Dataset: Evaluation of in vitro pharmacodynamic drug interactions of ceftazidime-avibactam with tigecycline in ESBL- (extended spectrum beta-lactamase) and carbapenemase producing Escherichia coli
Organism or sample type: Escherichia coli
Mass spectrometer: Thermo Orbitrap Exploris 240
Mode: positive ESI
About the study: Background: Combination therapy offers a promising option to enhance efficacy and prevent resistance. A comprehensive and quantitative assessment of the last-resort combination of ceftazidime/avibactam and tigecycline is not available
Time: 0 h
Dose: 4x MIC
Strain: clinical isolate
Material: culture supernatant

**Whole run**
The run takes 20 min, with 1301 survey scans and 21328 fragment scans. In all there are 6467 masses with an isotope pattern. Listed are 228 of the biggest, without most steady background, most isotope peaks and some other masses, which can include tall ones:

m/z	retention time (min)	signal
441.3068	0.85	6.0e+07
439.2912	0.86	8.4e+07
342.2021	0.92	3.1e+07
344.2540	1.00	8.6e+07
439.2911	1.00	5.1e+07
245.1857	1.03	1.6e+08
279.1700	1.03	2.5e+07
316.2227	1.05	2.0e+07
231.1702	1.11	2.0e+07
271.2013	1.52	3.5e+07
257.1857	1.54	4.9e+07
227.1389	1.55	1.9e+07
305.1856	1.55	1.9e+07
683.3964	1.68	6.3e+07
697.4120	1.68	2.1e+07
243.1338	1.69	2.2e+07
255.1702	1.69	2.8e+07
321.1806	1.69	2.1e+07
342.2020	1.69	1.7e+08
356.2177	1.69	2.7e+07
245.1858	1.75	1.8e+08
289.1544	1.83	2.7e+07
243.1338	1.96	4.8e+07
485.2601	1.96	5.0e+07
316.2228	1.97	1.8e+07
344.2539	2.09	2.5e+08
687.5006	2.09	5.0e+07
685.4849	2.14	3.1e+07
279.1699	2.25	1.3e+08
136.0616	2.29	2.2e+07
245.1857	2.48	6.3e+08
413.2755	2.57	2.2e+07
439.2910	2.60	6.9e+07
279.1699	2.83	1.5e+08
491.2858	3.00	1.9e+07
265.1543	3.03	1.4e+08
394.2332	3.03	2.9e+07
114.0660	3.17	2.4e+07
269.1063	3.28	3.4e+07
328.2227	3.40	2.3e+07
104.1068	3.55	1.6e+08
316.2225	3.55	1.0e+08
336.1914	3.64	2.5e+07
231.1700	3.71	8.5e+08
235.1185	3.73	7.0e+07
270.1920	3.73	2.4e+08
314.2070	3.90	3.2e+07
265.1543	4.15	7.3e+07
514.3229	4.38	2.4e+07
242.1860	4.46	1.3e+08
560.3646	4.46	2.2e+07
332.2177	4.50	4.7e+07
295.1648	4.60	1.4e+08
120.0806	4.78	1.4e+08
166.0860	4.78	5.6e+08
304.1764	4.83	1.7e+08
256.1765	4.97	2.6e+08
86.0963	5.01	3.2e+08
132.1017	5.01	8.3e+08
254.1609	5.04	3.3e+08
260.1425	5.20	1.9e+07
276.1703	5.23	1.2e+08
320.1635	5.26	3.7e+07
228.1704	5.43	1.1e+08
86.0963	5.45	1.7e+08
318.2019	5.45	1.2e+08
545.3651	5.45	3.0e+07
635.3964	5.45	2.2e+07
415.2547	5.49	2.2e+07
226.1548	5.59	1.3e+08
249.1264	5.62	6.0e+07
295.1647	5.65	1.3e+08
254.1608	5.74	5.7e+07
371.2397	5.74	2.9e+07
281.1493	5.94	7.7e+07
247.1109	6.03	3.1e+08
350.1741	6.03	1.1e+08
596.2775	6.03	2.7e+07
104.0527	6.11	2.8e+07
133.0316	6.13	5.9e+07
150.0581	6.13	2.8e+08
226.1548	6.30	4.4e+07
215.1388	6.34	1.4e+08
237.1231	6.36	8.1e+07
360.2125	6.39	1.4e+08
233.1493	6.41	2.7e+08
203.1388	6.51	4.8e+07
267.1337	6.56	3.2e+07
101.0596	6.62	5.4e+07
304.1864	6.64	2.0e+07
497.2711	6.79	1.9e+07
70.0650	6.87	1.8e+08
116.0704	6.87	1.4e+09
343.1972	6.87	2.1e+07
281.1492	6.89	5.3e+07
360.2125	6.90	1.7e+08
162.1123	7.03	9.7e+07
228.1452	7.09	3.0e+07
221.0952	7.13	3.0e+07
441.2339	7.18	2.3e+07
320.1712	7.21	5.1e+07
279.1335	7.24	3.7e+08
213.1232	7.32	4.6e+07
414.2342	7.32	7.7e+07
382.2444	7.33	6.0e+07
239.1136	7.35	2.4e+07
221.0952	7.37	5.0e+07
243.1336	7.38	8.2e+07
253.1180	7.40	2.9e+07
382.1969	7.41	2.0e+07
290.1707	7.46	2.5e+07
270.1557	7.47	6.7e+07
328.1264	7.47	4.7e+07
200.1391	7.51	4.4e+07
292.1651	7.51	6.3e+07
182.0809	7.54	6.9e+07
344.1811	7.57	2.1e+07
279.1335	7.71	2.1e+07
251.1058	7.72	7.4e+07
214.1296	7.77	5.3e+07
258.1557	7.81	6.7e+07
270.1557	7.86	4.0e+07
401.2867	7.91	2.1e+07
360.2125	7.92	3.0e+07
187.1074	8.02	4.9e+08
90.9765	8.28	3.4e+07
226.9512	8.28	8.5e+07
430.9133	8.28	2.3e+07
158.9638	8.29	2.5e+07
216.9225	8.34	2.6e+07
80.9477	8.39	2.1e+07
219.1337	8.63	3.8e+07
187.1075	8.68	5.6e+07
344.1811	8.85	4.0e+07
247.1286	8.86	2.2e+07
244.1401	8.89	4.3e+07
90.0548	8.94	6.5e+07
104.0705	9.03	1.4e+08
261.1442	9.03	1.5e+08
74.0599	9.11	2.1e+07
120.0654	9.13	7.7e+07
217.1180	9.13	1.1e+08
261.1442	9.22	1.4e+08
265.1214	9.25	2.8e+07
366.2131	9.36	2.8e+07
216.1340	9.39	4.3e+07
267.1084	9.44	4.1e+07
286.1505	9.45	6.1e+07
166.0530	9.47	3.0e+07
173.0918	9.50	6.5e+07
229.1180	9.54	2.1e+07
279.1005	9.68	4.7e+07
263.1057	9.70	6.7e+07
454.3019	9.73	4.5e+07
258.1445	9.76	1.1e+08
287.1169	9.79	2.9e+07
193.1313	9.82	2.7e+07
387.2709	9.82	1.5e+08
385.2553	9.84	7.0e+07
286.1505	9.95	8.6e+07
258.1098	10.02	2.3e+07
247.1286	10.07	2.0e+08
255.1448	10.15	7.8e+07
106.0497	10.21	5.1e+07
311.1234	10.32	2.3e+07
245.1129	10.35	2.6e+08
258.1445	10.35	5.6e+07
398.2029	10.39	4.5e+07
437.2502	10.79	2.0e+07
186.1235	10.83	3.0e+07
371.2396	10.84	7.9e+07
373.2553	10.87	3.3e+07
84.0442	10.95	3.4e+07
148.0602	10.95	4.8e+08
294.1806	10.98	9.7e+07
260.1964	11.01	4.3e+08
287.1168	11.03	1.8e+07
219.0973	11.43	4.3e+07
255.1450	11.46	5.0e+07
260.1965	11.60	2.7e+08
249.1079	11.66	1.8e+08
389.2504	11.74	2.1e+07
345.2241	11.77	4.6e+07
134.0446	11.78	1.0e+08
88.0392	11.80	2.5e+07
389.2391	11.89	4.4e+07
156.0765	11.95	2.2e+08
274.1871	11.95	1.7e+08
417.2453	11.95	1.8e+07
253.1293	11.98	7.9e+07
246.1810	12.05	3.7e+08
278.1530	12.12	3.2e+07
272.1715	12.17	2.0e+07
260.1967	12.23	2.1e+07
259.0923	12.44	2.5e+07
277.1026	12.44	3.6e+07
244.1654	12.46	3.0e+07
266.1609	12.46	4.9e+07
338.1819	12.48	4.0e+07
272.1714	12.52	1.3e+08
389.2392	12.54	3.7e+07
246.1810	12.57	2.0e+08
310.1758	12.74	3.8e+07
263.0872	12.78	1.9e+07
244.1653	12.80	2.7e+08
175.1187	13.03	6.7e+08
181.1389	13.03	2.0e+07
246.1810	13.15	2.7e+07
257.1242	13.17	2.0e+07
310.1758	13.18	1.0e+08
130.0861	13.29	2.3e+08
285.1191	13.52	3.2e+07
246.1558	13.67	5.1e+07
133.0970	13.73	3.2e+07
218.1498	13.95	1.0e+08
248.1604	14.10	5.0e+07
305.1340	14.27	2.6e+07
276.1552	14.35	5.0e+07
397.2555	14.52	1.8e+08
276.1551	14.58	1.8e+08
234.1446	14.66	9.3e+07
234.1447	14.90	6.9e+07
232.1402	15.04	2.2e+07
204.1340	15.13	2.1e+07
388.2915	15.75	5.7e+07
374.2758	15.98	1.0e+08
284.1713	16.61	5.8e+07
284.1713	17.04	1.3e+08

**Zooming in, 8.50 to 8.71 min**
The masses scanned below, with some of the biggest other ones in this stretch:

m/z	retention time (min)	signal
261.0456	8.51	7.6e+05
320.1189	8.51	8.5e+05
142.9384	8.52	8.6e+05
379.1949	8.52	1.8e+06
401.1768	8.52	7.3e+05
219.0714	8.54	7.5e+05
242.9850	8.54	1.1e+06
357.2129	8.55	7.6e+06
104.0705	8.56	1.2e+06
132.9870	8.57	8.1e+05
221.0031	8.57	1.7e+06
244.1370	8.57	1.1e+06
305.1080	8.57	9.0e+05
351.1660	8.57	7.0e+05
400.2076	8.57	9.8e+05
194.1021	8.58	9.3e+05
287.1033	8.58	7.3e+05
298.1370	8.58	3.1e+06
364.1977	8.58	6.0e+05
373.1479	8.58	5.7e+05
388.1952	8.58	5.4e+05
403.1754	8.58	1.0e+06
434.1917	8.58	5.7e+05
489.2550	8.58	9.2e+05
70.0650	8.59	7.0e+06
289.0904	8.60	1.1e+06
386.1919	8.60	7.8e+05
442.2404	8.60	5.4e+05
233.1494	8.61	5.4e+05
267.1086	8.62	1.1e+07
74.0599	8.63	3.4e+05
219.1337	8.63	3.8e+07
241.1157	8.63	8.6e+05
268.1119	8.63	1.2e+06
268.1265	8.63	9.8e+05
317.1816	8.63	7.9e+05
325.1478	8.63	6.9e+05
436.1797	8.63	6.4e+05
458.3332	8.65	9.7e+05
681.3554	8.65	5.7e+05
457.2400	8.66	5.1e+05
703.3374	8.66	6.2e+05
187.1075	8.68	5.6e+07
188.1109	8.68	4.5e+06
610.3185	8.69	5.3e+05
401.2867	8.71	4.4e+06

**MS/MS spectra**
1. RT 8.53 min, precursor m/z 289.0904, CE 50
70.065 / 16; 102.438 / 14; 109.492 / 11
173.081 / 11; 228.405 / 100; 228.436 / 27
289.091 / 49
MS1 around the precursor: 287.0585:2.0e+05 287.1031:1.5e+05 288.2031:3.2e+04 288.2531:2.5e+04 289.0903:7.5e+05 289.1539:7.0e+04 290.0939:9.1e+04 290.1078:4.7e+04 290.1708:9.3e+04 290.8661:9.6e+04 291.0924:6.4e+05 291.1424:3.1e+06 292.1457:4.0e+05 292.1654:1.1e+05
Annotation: Ion formula C11H14N4NaO4+; adduct and structure open. Another ion of the same compound would help confirm this. Much of the strong signal is not assigned to this ion.

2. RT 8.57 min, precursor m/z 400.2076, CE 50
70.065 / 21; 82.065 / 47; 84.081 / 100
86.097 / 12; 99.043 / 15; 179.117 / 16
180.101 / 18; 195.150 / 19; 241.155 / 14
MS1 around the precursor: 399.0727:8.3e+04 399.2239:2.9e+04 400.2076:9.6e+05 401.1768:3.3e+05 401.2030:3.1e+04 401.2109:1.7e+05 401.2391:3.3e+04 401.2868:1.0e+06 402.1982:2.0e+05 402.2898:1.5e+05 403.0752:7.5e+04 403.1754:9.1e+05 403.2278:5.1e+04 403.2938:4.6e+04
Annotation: Small ions: 86.097 C5H12N+, 84.081 C5H10N+, 82.065 C5H8N+, 70.065 C4H8N+. Formula candidates: C18H30N3O7+ 0.65. If right, neutral C18H29N3O7, [M+H]+.

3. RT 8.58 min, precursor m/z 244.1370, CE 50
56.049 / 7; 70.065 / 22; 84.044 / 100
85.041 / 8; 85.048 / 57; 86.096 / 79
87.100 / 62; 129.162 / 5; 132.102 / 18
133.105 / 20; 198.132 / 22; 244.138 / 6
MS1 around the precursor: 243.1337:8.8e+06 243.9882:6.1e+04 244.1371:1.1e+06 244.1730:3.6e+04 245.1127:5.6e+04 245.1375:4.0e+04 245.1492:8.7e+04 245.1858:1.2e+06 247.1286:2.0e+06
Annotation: Neutral losses: CH2O2 to 198.132. Ion formula C11H19N2O4+; adduct and structure open. What was isolated is the M+1 isotope of that ion. Estimated probability 0.96.

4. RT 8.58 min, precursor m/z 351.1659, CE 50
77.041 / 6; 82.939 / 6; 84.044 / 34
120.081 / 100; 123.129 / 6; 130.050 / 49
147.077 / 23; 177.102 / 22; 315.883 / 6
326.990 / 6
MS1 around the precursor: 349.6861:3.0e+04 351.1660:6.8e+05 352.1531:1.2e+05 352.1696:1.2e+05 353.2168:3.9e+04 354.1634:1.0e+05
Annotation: Likely Gly-Phe-Gln, NCC(=O)NC(Cc1ccccc1)C(=O)NC(CCC(N)=O)C(=O)O or a close isomer (C16H22N4O5, [M+H]+). Estimated probability 0.73.

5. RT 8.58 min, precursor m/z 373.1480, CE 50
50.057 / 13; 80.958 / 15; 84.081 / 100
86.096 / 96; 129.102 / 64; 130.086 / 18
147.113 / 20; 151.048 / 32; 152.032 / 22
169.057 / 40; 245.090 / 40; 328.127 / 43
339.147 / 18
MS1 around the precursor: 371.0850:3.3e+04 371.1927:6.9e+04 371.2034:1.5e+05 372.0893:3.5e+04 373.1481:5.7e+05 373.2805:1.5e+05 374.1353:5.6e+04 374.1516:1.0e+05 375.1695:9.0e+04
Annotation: Elutes with scan 4, and the two masses fit one molecule, C16H22N4O5, as [M+H]+ there and [M+Na]+ here. The ion is then C16H22N4NaO5+.

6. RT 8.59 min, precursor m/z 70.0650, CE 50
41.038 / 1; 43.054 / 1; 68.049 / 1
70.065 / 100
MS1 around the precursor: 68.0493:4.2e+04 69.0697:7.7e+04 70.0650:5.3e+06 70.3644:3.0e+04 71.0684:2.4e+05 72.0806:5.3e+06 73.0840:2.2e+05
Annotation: Neutral losses: HCN to 43.054. Ion formula C4H8N+; adduct and structure open. Estimated probability 0.99.

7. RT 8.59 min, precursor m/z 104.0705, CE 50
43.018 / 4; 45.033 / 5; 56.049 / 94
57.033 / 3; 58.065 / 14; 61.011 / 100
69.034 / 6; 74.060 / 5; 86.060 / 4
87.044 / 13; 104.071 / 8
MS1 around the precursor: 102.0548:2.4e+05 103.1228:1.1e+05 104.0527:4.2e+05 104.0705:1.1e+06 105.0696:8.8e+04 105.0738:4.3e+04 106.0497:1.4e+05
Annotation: Neutral losses: NH3 to 87.044, CH2O2 to 58.065. Likely formula C4H9NO2 ([M+H]+, ion C4H10NO2+). Estimated probability 0.86.
Chance of each structure for C4H9NO2 [M+H]+:
(3-aminooxetan-3-yl)methanol, NC1(CO)COC1 (0.11)
none of these (0.89)

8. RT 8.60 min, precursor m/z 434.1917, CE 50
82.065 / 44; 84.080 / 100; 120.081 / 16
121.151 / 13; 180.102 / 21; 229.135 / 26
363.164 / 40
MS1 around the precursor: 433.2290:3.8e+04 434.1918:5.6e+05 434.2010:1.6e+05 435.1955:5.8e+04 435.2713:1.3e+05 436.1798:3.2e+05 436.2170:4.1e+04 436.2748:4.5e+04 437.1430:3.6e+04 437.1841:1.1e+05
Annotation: Small ions: 120.081 C8H10N+, 84.080 C5H10N+, 82.065 C5H8N+.

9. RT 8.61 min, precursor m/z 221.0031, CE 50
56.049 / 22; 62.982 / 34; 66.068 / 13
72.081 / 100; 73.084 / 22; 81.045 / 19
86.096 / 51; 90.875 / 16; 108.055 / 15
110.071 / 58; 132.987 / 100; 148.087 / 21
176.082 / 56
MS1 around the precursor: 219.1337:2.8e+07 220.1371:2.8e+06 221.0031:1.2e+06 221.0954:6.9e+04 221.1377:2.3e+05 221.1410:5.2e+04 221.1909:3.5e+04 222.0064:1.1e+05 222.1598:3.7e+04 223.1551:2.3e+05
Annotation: Unknown.

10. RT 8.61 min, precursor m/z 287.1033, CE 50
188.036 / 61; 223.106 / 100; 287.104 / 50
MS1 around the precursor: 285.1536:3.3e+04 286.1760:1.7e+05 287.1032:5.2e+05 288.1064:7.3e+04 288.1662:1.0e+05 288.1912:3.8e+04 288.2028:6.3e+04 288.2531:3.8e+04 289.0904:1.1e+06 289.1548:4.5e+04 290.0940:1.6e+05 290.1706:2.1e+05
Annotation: Likely formula C10H20N2O4S ([M+Na]+, ion C10H20N2NaO4S+). Estimated probability 0.79. Class: Carboxylic acids and derivatives. A better scan would help confirm this.
Chance of each structure for C10H20N2O4S [M+Na]+:
CC(C)C(N)C(=O)NC(CC[S+](C)[O-])C(=O)O (0.22)
CC(C)C(NC(=O)C(N)CCS(C)=O)C(=O)O (in silico) (0.05)
none of these (0.73)

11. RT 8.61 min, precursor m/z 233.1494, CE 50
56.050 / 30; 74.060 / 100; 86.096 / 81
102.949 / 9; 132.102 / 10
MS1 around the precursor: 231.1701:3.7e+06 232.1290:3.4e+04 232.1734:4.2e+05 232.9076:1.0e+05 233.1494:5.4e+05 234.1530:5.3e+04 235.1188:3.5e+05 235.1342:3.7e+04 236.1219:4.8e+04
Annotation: Likely formula C10H20N2O4 ([M+H]+, ion C10H21N2O4+). Estimated probability 0.97.

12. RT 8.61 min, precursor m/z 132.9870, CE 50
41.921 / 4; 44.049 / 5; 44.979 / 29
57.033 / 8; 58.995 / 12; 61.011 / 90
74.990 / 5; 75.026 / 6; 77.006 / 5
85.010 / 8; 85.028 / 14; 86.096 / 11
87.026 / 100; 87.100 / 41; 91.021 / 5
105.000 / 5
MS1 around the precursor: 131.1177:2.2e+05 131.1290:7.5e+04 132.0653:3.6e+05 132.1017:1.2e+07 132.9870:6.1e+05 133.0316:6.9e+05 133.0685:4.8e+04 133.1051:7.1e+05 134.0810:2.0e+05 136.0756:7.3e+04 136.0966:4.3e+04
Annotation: Likely aluminium adduct ion: AlC3H5NOCl+. Estimated probability 0.56. The spectrum may be mixed.

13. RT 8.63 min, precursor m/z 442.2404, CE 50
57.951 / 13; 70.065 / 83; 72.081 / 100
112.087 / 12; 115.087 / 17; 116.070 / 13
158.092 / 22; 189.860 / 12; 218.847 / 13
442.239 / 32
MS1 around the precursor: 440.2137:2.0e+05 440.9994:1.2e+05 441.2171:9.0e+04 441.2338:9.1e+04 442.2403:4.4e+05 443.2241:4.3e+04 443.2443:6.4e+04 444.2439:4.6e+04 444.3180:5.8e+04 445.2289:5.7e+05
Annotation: Small ions: 158.092 C6H12N3O2+, 116.070 C5H10NO2+, 115.087 C5H11N2O+, 72.081 C4H10N+, 70.065 C4H8N+. Formula candidates: C17H36N3O10+ 0.25.

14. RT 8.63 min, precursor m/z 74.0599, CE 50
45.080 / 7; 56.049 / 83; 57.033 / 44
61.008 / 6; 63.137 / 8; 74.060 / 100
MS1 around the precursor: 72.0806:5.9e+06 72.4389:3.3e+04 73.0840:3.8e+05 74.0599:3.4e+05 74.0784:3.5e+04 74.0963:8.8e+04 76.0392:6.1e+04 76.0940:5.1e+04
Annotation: Neutral losses: NH3 to 57.033, H2O to 56.049. Ion formula C3H8NO+; adduct and structure open. May be an in-source fragment. Estimated probability 1.00.

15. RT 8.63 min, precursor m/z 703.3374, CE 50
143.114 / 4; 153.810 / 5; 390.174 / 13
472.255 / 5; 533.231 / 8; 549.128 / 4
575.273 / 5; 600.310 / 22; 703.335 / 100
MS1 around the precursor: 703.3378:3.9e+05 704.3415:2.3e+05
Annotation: Likely formula C30H48N8O10 ([M+Na]+, ion C30H48N8NaO10+). A better scan would help confirm this. Estimated probability 0.79.

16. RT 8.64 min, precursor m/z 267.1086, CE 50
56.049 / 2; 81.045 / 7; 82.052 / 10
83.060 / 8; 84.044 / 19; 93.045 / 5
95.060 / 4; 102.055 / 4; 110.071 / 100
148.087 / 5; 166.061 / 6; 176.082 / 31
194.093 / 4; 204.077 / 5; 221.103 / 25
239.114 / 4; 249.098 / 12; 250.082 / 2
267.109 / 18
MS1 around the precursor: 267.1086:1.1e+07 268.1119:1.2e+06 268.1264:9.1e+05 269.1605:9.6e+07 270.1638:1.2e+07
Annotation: Neutral losses: H2O to 249.098, CH2O2 to 221.103. Tentatively O=C1CCC(C(=O)NC(Cc2cnc[nH]2)C(=O)O)N1 or a related isomer (C11H14N4O4, [M+H]+). Estimated probability 0.52. Class: Carboxylic acids and derivatives.
Chance of each structure for C11H14N4O4 [M+H]+:
O=C1CCC(C(=O)NC(Cc2cnc[nH]2)C(=O)O)N1 (0.36)
none of these (0.64)

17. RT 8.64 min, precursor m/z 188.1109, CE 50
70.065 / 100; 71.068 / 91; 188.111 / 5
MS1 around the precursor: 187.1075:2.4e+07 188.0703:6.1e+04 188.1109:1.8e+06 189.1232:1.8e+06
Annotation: Likely formula C8H14N2O3 ([M+H]+, ion C8H15N2O3+). What was isolated is the M+1 isotope of that ion. Estimated probability 0.76.

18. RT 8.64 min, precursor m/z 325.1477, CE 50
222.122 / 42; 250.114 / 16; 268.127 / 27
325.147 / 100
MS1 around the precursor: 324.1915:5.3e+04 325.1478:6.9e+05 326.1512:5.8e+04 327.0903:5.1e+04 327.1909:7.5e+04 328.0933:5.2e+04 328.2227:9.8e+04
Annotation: Likely formula C12H22N4O5 ([M+Na]+, ion C12H22N4NaO5+). Estimated probability 0.97.

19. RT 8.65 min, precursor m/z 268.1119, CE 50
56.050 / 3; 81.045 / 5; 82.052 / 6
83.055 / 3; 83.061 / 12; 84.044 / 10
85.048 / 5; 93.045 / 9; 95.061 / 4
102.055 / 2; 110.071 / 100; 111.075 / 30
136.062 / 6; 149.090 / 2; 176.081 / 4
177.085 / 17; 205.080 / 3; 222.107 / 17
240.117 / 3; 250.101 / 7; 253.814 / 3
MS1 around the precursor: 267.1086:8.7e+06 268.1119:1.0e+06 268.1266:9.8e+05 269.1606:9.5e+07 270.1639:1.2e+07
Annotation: Tentatively O=C1CCC(C(=O)NC(Cc2cnc[nH]2)C(=O)O)N1 or a related isomer (C11H14N4O4, [M+H]+). What was isolated is the M+1 isotope of that ion. Estimated probability 0.57. The spectrum may be mixed.

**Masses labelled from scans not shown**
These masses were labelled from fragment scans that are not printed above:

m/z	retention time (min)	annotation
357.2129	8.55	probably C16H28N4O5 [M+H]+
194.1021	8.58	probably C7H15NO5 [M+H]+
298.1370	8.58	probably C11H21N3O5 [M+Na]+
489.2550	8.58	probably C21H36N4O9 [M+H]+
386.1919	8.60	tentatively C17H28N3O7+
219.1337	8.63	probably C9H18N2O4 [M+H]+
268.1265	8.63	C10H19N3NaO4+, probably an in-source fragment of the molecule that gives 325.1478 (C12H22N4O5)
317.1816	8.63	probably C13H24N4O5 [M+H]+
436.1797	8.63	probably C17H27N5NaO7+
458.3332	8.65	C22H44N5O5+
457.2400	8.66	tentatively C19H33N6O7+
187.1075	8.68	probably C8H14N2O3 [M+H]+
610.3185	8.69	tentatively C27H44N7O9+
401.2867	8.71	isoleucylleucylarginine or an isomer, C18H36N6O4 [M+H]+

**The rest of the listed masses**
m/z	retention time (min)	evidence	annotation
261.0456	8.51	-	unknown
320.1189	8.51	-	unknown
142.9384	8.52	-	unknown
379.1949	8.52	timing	probably [M+Na]+ of the molecule that gives 357.2129 (C16H28N4O5)
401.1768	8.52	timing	probably [M+2Na-H]+ of the molecule that gives 357.2129 (C16H28N4O5)
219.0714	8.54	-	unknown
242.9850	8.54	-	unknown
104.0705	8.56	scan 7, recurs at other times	probably C4H9NO2 [M+H]+ (perhaps background, or a peak's tail)
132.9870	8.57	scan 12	probably an aluminium adduct ion
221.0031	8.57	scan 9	unknown
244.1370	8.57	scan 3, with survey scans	probably an isotope peak of 243.1337
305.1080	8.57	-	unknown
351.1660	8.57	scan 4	likely Gly-Phe-Gln or an isomer, C16H22N4O5 [M+H]+
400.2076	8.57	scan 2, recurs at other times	unknown (perhaps background, or a peak's tail)
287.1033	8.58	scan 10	probably C10H20N2O4S [M+Na]+
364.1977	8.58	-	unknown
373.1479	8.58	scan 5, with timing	probably [M+Na]+ of the molecule that gives 351.1660 (likely Gly-Phe-Gln or an isomer)
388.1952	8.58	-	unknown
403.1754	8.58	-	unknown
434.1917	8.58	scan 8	unknown
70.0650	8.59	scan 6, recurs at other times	C4H8N+ (perhaps background, or a peak's tail)
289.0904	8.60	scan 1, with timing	probably [M+Na]+ of the molecule that gives 267.1086 (tentatively O=C1CCC(C(=O)NC(Cc2cnc[nH]2)C(=O)O)N1 or an isomer)
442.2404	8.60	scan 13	unknown
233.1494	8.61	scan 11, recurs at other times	probably C10H20N2O4 [M+H]+ (perhaps background, or a peak's tail)
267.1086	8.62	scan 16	tentatively O=C1CCC(C(=O)NC(Cc2cnc[nH]2)C(=O)O)N1 or an isomer, C11H14N4O4 [M+H]+
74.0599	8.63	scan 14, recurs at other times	C3H8NO+ (perhaps background, or a peak's tail)
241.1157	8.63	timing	probably [M+Na]+ of the molecule that gives 219.1337 (C9H18N2O4)
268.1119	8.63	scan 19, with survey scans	probably an isotope peak of 267.1086
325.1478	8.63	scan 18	probably C12H22N4O5 [M+Na]+
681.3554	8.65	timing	probably [M+H]+ of the molecule that gives 703.3374 (C30H48N8O10)
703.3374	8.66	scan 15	probably C30H48N8O10 [M+Na]+
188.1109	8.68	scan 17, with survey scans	probably an isotope peak of 187.1075

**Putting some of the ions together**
- At 8.55 min, 3 masses probably come from one molecule, C16H28N4O5: 357.2129 [M+H]+, 379.1949 [M+Na]+ and 401.1768 [M+2Na-H]+.
- At 8.57 min, 2 masses probably come from one molecule, likely Gly-Phe-Gln or an isomer (C16H22N4O5): 351.1660 [M+H]+ and 373.1479 [M+Na]+.
- At 8.62 min, 2 masses probably come from one molecule, tentatively O=C1CCC(C(=O)NC(Cc2cnc[nH]2)C(=O)O)N1 or an isomer (C11H14N4O4): 267.1086 [M+H]+ and 289.0904 [M+Na]+.
- At 8.63 min, 2 masses probably come from one molecule, C12H22N4O5: 325.1478 [M+Na]+ and 268.1265 fragment.
- At 8.63 min, 2 masses probably come from one molecule, C9H18N2O4: 219.1337 [M+H]+ and 241.1157 [M+Na]+.
- At 8.66 min, 2 masses probably come from one molecule, C30H48N8O10: 703.3374 [M+Na]+ and 681.3554 [M+H]+.